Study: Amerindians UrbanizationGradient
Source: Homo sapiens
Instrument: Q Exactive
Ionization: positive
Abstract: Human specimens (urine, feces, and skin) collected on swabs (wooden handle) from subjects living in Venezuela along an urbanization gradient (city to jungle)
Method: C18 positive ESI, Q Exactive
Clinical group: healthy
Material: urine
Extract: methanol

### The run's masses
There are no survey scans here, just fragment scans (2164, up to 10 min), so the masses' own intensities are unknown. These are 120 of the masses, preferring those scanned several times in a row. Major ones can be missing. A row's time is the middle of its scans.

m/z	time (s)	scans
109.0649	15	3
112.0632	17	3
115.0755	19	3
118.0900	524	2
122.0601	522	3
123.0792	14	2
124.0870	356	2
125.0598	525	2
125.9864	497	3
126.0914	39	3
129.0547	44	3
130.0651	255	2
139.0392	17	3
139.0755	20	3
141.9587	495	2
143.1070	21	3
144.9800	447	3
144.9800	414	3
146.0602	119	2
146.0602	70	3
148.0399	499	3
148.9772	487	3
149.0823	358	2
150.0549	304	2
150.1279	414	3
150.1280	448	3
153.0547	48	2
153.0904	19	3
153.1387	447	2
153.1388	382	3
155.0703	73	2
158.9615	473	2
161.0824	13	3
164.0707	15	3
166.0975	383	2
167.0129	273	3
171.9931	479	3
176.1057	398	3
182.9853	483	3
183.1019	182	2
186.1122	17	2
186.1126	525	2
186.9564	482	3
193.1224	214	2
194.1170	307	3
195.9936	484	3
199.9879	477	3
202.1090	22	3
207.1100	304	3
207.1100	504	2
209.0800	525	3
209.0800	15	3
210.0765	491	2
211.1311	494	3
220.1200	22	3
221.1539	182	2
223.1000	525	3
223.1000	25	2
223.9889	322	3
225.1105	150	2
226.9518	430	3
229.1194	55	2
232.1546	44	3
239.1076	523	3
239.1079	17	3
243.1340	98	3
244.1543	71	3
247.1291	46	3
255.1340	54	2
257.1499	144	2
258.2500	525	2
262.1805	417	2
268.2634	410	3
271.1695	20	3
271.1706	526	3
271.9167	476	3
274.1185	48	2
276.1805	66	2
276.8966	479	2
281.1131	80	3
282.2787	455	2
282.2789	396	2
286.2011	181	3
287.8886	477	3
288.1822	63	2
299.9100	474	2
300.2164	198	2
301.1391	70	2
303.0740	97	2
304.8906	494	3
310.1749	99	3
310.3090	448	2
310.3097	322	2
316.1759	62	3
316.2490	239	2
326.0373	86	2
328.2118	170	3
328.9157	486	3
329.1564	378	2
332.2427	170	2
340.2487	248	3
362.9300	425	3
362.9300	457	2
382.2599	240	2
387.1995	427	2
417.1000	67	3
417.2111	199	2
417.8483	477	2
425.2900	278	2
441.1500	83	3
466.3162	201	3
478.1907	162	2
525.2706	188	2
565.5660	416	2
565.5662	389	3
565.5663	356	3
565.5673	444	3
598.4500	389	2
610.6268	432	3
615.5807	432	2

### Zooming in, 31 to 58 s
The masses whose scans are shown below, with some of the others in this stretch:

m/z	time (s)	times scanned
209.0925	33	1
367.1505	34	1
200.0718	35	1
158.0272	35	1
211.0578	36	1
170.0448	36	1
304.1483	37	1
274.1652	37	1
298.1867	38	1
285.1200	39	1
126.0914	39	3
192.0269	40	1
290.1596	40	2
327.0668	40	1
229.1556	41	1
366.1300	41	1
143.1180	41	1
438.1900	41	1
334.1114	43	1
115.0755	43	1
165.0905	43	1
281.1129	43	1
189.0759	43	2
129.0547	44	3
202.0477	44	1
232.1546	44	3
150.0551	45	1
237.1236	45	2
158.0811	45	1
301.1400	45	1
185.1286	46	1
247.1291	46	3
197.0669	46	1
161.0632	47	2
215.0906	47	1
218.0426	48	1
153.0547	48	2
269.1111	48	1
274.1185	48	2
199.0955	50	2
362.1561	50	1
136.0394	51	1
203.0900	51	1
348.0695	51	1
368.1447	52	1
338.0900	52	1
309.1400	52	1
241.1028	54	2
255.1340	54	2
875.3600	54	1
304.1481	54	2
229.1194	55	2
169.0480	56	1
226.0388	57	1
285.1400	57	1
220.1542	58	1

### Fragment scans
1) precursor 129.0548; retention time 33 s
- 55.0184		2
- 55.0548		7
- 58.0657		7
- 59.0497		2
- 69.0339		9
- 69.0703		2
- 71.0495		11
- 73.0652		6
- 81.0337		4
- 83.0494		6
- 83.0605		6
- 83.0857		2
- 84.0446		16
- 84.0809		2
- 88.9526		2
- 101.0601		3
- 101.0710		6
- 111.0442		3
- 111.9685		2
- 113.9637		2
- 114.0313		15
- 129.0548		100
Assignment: Losses from the precursor: CO to 101.0601, CH2O2 to 83.0494, C2H4O2 to 69.0339, C2H2O3 to 55.0548. Fragments with one fitting formula: 101.0601 C5H9O2+, 84.0446 C4H6NO+, 83.0605 C4H7N2+, 83.0494 C5H7O+, 81.0337 C5H5O+, 73.0652 C4H9O+, 71.0495 C4H7O+, 69.0703 C5H9+, 69.0339 C4H5O+, 59.0497 C3H7O+, 55.0548 C4H7+, 55.0184 C3H3O+.

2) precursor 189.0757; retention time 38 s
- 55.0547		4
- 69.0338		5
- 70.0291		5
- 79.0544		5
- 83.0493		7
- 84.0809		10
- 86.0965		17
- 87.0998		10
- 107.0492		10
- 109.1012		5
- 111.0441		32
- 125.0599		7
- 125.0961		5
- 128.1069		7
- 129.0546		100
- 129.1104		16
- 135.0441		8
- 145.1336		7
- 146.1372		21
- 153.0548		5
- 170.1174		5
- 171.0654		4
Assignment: Losses from the precursor: C2H4O2 to 129.0546. Fragments with one fitting formula: 84.0809 C5H10N+, 83.0493 C5H7O+, 79.0544 C6H7+, 69.0338 C4H5O+.

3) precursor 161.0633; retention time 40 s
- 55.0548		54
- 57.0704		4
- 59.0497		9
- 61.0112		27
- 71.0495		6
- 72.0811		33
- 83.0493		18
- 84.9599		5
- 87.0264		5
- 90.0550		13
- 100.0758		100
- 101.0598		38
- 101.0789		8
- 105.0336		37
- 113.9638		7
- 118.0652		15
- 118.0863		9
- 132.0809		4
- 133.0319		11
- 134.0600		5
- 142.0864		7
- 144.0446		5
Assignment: Composition C7H13O2S+; not identified further. This ion alone may not settle the call. Some main peaks are unassigned, so the spectrum may be mixed.

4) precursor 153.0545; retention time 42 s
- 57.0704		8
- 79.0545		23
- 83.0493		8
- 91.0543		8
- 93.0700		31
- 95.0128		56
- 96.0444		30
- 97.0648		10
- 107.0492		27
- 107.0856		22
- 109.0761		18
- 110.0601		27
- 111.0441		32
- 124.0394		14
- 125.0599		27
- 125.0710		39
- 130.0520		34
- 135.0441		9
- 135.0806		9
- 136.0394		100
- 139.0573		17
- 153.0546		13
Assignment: Composition C8H9O3+; not identified further. Some main peaks are unassigned, so the spectrum may be mixed.

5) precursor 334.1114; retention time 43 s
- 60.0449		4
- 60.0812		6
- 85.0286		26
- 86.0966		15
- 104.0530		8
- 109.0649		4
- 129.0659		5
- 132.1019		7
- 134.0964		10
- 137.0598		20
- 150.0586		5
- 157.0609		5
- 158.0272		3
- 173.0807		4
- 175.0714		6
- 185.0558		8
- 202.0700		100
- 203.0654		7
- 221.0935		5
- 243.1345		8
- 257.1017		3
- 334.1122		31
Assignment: Ion C12H17N5NaO5+, likely [M+Na]+ of C12H17N5O5; structure open. Estimated probability 0.73.
Fragment ions: m/z 60.0449 C2H6NO+; m/z 60.0812 C3H10N+; m/z 85.0286 C4H5O2+; m/z 86.0966 C5H12N+; m/z 129.0659 C5H9N2O2+; m/z 132.1019 C6H14NO2+; m/z 134.0964 C9H12N+; m/z 137.0598 C8H9O2+; m/z 157.0609 C6H9N2O3+; m/z 175.0714 C6H11N2O4+; m/z 185.0558 C7H9N2O4+; m/z 202.0700 C7H9N5NaO+; m/z 221.0935 C11H13N2O3+; m/z 334.1122 C12H17N5NaO5+ precursor
Candidates for C12H17N5O5 [M+Na]+, with the chance of each: 22% N2,N2-Dimethylguanosine, CN(C)c1nc2c(ncn2C2OC(CO)C(O)C2O)c(=O)[nH]1; 78% other

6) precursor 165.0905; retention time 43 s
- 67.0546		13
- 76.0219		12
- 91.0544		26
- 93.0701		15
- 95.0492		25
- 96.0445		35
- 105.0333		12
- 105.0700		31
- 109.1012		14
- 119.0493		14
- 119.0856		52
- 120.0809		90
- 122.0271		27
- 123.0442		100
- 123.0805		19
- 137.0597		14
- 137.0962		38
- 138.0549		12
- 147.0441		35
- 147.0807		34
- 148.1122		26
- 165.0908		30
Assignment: Losses from the precursor: H2O to 147.0807, CO to 137.0962, C3H6 to 123.0442, CH2O2 to 119.0856. Fragments with one fitting formula: 120.0809 C8H10N+, 119.0856 C9H11+, 109.1012 C8H13+, 105.0700 C8H9+, 93.0701 C7H9+, 91.0544 C7H7+, 67.0546 C5H7+.

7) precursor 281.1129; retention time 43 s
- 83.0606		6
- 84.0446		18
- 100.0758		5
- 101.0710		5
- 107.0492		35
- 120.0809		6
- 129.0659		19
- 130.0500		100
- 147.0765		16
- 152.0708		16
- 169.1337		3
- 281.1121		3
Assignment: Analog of Phenylacetylglutamine (NC(=O)CCC(NC(=O)Cc1ccccc1)C(=O)O); mass difference +15.9949, +O. 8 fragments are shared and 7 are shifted. That gives C13H16N2O5 ([M+H]+). Most simply an extra oxygen (hydroxylated or oxidized form), position undetermined.
Fragment ions: m/z 83.0606 C4H7N2+; m/z 84.0446 C4H6NO+; m/z 100.0758 C5H10NO+; m/z 101.0710 C4H9N2O+; m/z 107.0492 C7H7O+; m/z 129.0659 C5H9N2O2+; m/z 130.0500 C5H8NO3+; m/z 147.0765 C5H11N2O3+; m/z 152.0708 C8H10NO2+; m/z 281.1121 C13H17N2O5+ precursor

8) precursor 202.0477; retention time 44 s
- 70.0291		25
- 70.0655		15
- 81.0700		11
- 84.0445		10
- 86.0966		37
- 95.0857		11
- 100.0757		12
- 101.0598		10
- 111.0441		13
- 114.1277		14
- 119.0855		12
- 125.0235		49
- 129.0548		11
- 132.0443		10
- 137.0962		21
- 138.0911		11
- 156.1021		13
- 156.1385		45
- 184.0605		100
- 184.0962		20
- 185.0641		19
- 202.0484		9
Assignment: Best ion formula, uncertain: C9H9NNaO3+. This ion alone may not settle the call. Some main peaks are unassigned, so the spectrum may be mixed.

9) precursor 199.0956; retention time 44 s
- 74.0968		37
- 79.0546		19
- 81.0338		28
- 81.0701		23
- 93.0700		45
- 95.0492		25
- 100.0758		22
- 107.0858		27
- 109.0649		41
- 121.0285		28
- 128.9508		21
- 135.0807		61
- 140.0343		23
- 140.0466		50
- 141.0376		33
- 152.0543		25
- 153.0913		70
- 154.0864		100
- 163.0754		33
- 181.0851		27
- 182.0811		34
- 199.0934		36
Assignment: Ion C10H15O4+, likely [M+H]+ of C10H14O4; structure open. This scan alone may not settle the call. Estimated probability 0.89.
Fragment ions: m/z 79.0546 C6H7+; m/z 81.0338 C5H5O+; m/z 81.0701 C6H9+; m/z 93.0700 C7H9+; m/z 95.0492 C6H7O+; m/z 107.0858 C8H11+ loss of C2H4O4; m/z 109.0649 C7H9O+ loss of C3H6O3; m/z 121.0285 C7H5O2+; m/z 135.0807 C9H11O+ loss of CH2O2 + H2O; m/z 140.0466 C7H8O3+•; m/z 153.0913 C9H13O2+ loss of CH2O2; m/z 163.0754 C10H11O2+ loss of 2 H2O; m/z 181.0851 C10H13O3+ loss of H2O

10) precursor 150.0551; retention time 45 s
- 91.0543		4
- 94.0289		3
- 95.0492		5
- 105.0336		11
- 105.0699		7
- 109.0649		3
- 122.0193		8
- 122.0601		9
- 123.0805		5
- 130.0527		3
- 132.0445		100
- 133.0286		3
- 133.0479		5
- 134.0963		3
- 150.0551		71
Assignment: Ion C8H8NO2+, likely [M+H]+ of C8H7NO2; structure open. Estimated probability 0.85.
Fragment ions: m/z 91.0543 C7H7+ loss of CHNO2; m/z 95.0492 C6H7O+ loss of C2HNO; m/z 105.0336 C7H5O+ loss of CH3NO; m/z 122.0601 C7H8NO+ loss of CO; m/z 132.0445 C8H6NO+ loss of H2O; m/z 150.0551 C8H8NO2+ precursor

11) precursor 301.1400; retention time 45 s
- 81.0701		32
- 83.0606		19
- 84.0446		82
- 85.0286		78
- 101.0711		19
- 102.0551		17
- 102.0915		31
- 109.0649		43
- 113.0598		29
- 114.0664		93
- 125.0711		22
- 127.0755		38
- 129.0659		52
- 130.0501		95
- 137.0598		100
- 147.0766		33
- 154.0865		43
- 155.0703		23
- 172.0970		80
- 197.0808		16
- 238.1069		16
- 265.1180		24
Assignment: Ion C13H21N2O6+, likely [M+H]+ of C13H20N2O6; structure open. Estimated probability 0.92. Class: Carboxylic acids and derivatives.
Fragment ions: m/z 81.0701 C6H9+; m/z 83.0606 C4H7N2+; m/z 84.0446 C4H6NO+; m/z 85.0286 C4H5O2+; m/z 101.0711 C4H9N2O+; m/z 102.0551 C4H8NO2+; m/z 102.0915 C5H12NO+; m/z 109.0649 C7H9O+; m/z 113.0598 C6H9O2+; m/z 125.0711 C6H9N2O+; m/z 127.0755 C7H11O2+; m/z 129.0659 C5H9N2O2+; m/z 130.0501 C5H8NO3+; m/z 137.0598 C8H9O2+; m/z 147.0766 C5H11N2O3+; m/z 154.0865 C8H12NO2+; m/z 155.0703 C8H11O3+; m/z 172.0970 C8H14NO3+; m/z 197.0808 C10H13O4+; m/z 238.1069 C12H16NO4+ loss of CH5NO2; m/z 265.1180 C13H17N2O4+ loss of 2 H2O

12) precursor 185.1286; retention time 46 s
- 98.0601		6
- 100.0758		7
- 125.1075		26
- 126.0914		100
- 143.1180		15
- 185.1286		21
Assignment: Composition C9H17N2O2+; not identified further. Estimated probability 1.00. Class: Pyrrolidines.
Fragment ions: m/z 98.0601 C5H8NO+ loss of C4H9NO; m/z 100.0758 C5H10NO+ loss of C4H7NO; m/z 125.1075 C7H13N2+ loss of C2H4O2; m/z 126.0914 C7H12NO+ loss of C2H5NO; m/z 143.1180 C7H15N2O+ loss of C2H2O; m/z 185.1286 C9H17N2O2+ precursor

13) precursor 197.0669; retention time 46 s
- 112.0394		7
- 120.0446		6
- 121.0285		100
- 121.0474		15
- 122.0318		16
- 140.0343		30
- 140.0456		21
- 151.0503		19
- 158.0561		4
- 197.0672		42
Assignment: Ion C7H9N4O3+, likely [M+H]+ of C7H8N4O3; structure open.

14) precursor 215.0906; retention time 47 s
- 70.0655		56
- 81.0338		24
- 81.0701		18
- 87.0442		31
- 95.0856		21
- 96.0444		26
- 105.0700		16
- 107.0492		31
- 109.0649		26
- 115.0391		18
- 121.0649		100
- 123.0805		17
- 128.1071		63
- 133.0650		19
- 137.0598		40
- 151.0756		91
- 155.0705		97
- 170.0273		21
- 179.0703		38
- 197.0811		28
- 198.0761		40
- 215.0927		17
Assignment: Losses from the precursor: H2O to 197.0811, 2 H2O to 179.0703, C2H4O2 to 155.0705, CH2O2 + H2O to 151.0756. Fragments with one fitting formula: 115.0391 C5H7O3+, 105.0700 C8H9+, 95.0856 C7H11+, 87.0442 C4H7O2+, 81.0701 C6H9+, 81.0338 C5H5O+, 70.0655 C4H8N+.

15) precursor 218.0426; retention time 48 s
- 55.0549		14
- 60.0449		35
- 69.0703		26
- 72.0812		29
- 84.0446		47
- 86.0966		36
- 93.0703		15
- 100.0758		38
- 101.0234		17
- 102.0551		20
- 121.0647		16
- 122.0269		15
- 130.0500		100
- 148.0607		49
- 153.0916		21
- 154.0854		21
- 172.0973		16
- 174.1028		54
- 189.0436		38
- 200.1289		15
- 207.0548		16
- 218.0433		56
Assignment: Best ion formula, uncertain: C9H9NNaO4+. This ion alone may not settle the call.

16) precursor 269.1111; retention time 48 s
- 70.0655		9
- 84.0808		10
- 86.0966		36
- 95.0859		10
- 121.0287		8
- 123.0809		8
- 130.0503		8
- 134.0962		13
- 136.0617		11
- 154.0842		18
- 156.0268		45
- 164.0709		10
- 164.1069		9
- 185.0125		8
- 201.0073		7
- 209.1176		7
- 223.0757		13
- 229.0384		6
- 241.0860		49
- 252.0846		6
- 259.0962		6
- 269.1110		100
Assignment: Losses from the precursor: NH3 to 252.0846. Fragments with one fitting formula: 134.0962 C9H12N+, 130.0503 C5H8NO3+, 86.0966 C5H12N+, 84.0808 C5H10N+, 70.0655 C4H8N+.

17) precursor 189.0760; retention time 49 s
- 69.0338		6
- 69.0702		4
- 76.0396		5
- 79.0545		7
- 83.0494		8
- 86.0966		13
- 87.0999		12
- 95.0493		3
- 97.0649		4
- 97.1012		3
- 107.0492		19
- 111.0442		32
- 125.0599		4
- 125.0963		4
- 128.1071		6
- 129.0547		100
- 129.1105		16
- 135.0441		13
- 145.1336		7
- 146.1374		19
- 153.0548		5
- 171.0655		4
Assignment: Losses from the precursor: 3 H2O to 135.0441, C2H4O2 to 129.0547. Fragments with one fitting formula: 83.0494 C5H7O+, 79.0545 C6H7+, 69.0338 C4H5O+.

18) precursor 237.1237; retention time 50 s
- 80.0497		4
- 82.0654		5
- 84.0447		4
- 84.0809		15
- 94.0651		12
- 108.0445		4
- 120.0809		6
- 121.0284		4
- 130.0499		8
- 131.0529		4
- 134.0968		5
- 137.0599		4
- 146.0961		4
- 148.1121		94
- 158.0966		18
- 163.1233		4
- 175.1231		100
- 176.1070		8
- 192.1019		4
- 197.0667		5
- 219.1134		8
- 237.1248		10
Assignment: Composition C12H17N2O3+; not identified further. Estimated probability 1.00.
Fragment ions: m/z 80.0497 C5H6N+; m/z 82.0654 C5H8N+; m/z 84.0809 C5H10N+; m/z 94.0651 C6H8N+; m/z 108.0445 C6H6NO+; m/z 120.0809 C8H10N+; m/z 121.0284 C7H5O2+; m/z 130.0499 C5H8NO3+; m/z 134.0968 C9H12N+; m/z 146.0961 C10H12N+ loss of C2H5NO3; m/z 148.1121 C10H14N+ loss of C2H3NO3; m/z 158.0966 C11H12N+ loss of CH5NO3; m/z 175.1231 C11H15N2+ loss of CH2O3; m/z 176.1070 C11H14NO+ loss of CH3NO2; m/z 192.1019 C11H14NO2+ loss of CH3NO; m/z 219.1134 C12H15N2O2+ loss of H2O; m/z 237.1248 C12H17N2O3+ precursor
Candidates for C12H18N2O4 [M+H-H2O]+, with the chance of each: 25% pyrraline, NC(CCCCn1c(C=O)ccc1CO)C(=O)O; 75% other

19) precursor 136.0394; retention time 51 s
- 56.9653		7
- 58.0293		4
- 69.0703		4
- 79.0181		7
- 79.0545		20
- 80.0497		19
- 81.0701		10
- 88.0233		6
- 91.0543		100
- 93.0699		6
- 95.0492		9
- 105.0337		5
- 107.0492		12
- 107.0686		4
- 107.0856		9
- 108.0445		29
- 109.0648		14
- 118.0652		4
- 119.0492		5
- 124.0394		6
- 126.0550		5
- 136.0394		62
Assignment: Composition C7H6NO2+; not identified further.

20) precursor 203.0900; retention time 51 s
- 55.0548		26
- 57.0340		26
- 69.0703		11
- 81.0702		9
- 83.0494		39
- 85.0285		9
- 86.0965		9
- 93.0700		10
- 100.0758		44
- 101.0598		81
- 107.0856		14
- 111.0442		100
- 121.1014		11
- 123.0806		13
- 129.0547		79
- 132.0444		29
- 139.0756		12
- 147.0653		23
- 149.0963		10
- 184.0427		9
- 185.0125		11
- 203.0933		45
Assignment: Fragments with one fitting formula: 149.0963 C10H13O+, 93.0700 C7H9+, 85.0285 C4H5O2+, 83.0494 C5H7O+, 81.0702 C6H9+, 69.0703 C5H9+, 57.0340 C3H5O+, 55.0548 C4H7+.

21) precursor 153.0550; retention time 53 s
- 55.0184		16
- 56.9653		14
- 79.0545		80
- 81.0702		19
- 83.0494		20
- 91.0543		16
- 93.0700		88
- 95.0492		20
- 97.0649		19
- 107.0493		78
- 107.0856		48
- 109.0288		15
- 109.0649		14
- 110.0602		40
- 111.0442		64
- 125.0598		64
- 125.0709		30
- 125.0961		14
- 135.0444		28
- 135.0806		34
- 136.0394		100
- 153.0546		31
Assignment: Composition C8H9O3+; not identified further. Estimated probability 1.00.
Fragment ions: m/z 55.0184 C3H3O+ loss of C5H6O2; m/z 79.0545 C6H7+ loss of C2H2O3; m/z 81.0702 C6H9+ loss of C2O3; m/z 83.0494 C5H7O+ loss of C3H2O2; m/z 91.0543 C7H7+ loss of CH2O3; m/z 95.0492 C6H7O+ loss of C2H2O2; m/z 97.0649 C6H9O+ loss of C2O2; m/z 107.0493 C7H7O+ loss of CH2O2; m/z 109.0288 C6H5O2+ loss of C2H4O; m/z 109.0649 C7H9O+ loss of CO2; m/z 111.0442 C6H7O2+ loss of C2H2O; m/z 125.0598 C7H9O2+ loss of CO; m/z 135.0444 C8H7O2+ loss of H2O; m/z 153.0546 C8H9O3+ precursor

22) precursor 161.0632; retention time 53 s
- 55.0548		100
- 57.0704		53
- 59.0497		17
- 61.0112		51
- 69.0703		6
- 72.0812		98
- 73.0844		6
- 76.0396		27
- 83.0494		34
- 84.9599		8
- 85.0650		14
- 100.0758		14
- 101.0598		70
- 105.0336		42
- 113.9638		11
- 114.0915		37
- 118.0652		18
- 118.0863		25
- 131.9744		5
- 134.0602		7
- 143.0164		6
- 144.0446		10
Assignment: Composition C7H13O2S+; not identified further. This ion alone may not settle the call. Estimated probability 0.96.
Fragment ions: m/z 55.0548 C4H7+; m/z 57.0704 C4H9+; m/z 59.0497 C3H7O+; m/z 61.0112 C2H5S+; m/z 69.0703 C5H9+ loss of C2H4O2S; m/z 83.0494 C5H7O+ loss of C2H6OS; m/z 85.0650 C5H9O+ loss of C2H4OS; m/z 101.0598 C5H9O2+ loss of C2H4S

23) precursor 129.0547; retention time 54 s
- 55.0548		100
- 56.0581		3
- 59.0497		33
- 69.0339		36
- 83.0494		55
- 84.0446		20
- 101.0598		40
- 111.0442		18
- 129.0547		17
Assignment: Composition C6H9O3+; not identified further. Estimated probability 1.00. Class: Lactones.
Fragment ions: m/z 55.0548 C4H7+ loss of C2H2O3; m/z 59.0497 C3H7O+ loss of C3H2O2; m/z 69.0339 C4H5O+ loss of C2H4O2; m/z 83.0494 C5H7O+ loss of CH2O2; m/z 101.0598 C5H9O2+ loss of CO; m/z 111.0442 C6H7O2+ loss of H2O; m/z 129.0547 C6H9O3+ precursor

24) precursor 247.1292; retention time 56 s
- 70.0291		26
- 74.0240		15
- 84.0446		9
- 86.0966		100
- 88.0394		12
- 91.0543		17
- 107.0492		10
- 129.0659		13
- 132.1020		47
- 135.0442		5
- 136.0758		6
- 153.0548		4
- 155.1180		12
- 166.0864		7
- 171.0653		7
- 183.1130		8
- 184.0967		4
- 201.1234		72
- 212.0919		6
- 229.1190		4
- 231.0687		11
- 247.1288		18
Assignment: Ion C10H19N2O5+, likely [M+H]+ of C10H18N2O5; structure open. Estimated probability 0.96.
Fragment ions: m/z 70.0291 C3H4NO+; m/z 74.0240 C2H4NO2+; m/z 84.0446 C4H6NO+; m/z 86.0966 C5H12N+; m/z 88.0394 C3H6NO2+; m/z 91.0543 C7H7+; m/z 107.0492 C7H7O+; m/z 129.0659 C5H9N2O2+; m/z 132.1020 C6H14NO2+; m/z 135.0442 C8H7O2+; m/z 136.0758 C8H10NO+; m/z 155.1180 C8H15N2O+ loss of C2H4O4; m/z 166.0864 C9H12NO2+; m/z 171.0653 C8H11O4+ loss of C2H8N2O; m/z 183.1130 C9H15N2O2+ loss of CH2O2 + H2O; m/z 201.1234 C9H17N2O3+ loss of CH2O2; m/z 212.0919 C10H14NO4+ loss of H2O + NH3; m/z 229.1190 C10H17N2O4+ loss of H2O; m/z 247.1288 C10H19N2O5+ precursor
Candidates for C10H18N2O5 [M+H]+, with the chance of each: 43% beta-Aspartylleucine, CC(C)CC(NC(=O)CC(N)C(=O)O)C(=O)O; 3% Asp-Ile, CCC(C)C(NC(=O)C(N)CC(=O)O)C(=O)O; 54% other

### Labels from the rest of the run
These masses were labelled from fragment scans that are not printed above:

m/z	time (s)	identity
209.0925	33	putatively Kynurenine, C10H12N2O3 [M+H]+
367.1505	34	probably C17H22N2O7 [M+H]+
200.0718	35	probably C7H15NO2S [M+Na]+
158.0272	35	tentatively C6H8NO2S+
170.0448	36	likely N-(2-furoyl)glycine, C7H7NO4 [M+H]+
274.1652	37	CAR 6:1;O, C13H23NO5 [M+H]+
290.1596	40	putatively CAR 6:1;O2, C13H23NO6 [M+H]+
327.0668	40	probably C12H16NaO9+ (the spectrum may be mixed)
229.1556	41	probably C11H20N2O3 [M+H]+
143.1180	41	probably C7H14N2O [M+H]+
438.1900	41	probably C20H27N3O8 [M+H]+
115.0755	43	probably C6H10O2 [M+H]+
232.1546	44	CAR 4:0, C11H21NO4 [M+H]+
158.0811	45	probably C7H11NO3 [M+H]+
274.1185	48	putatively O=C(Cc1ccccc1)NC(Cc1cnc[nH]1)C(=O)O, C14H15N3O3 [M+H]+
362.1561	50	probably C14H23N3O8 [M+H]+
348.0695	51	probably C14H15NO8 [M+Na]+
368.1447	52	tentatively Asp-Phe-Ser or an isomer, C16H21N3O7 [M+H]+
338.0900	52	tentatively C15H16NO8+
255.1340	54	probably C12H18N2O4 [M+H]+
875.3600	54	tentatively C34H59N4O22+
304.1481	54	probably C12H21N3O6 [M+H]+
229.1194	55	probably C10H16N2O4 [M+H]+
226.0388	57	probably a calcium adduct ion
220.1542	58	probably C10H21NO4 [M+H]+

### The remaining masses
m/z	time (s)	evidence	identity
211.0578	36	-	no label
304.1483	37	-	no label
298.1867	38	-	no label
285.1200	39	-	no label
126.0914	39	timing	probably [M+H-NH3]+ of the molecule that gives 143.1180 (C7H14N2O)
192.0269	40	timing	probably [M+Na]+ of the molecule that gives 170.0448 (likely N-(2-furoyl)glycine)
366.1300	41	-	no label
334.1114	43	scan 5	probably C12H17N5O5 [M+Na]+
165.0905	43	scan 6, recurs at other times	no label (perhaps background, or a peak's tail)
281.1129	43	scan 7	probably C13H16N2O5 [M+H]+
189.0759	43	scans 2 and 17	no label
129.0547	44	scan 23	C6H9O3+
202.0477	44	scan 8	tentatively C9H9NNaO3+ (the spectrum may be mixed)
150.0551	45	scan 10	probably C8H7NO2 [M+H]+
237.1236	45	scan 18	C12H17N2O3+
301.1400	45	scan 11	probably C13H20N2O6 [M+H]+
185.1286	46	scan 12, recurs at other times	C9H17N2O2+ (perhaps background, or a peak's tail)
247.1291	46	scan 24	probably C10H18N2O5 [M+H]+
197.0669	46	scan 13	probably C7H8N4O3 [M+H]+
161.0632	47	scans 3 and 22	probably C7H13O2S+ (the spectrum may be mixed)
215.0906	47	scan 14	no label
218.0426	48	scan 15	tentatively C9H9NNaO4+
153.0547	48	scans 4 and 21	probably C8H9O3+ (the spectrum may be mixed)
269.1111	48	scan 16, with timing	probably [M+Na]+ of the molecule that gives 247.1291 (C10H18N2O5)
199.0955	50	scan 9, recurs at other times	probably C10H14O4 [M+H]+ (perhaps background, or a peak's tail)
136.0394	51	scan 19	probably C7H6NO2+
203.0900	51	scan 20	no label
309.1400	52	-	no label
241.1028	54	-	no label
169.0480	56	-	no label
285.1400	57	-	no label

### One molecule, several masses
- At 36 s, 2 masses probably come from one molecule, likely N-(2-furoyl)glycine (C7H7NO4): 170.0448 [M+H]+ and 192.0269 [M+Na]+.
- At 41 s, 2 masses probably come from one molecule, C7H14N2O: 143.1180 [M+H]+ and 126.0914 [M+H-NH3]+.
- At 46 s, 2 masses probably come from one molecule, C10H18N2O5: 247.1291 [M+H]+ and 269.1111 [M+Na]+.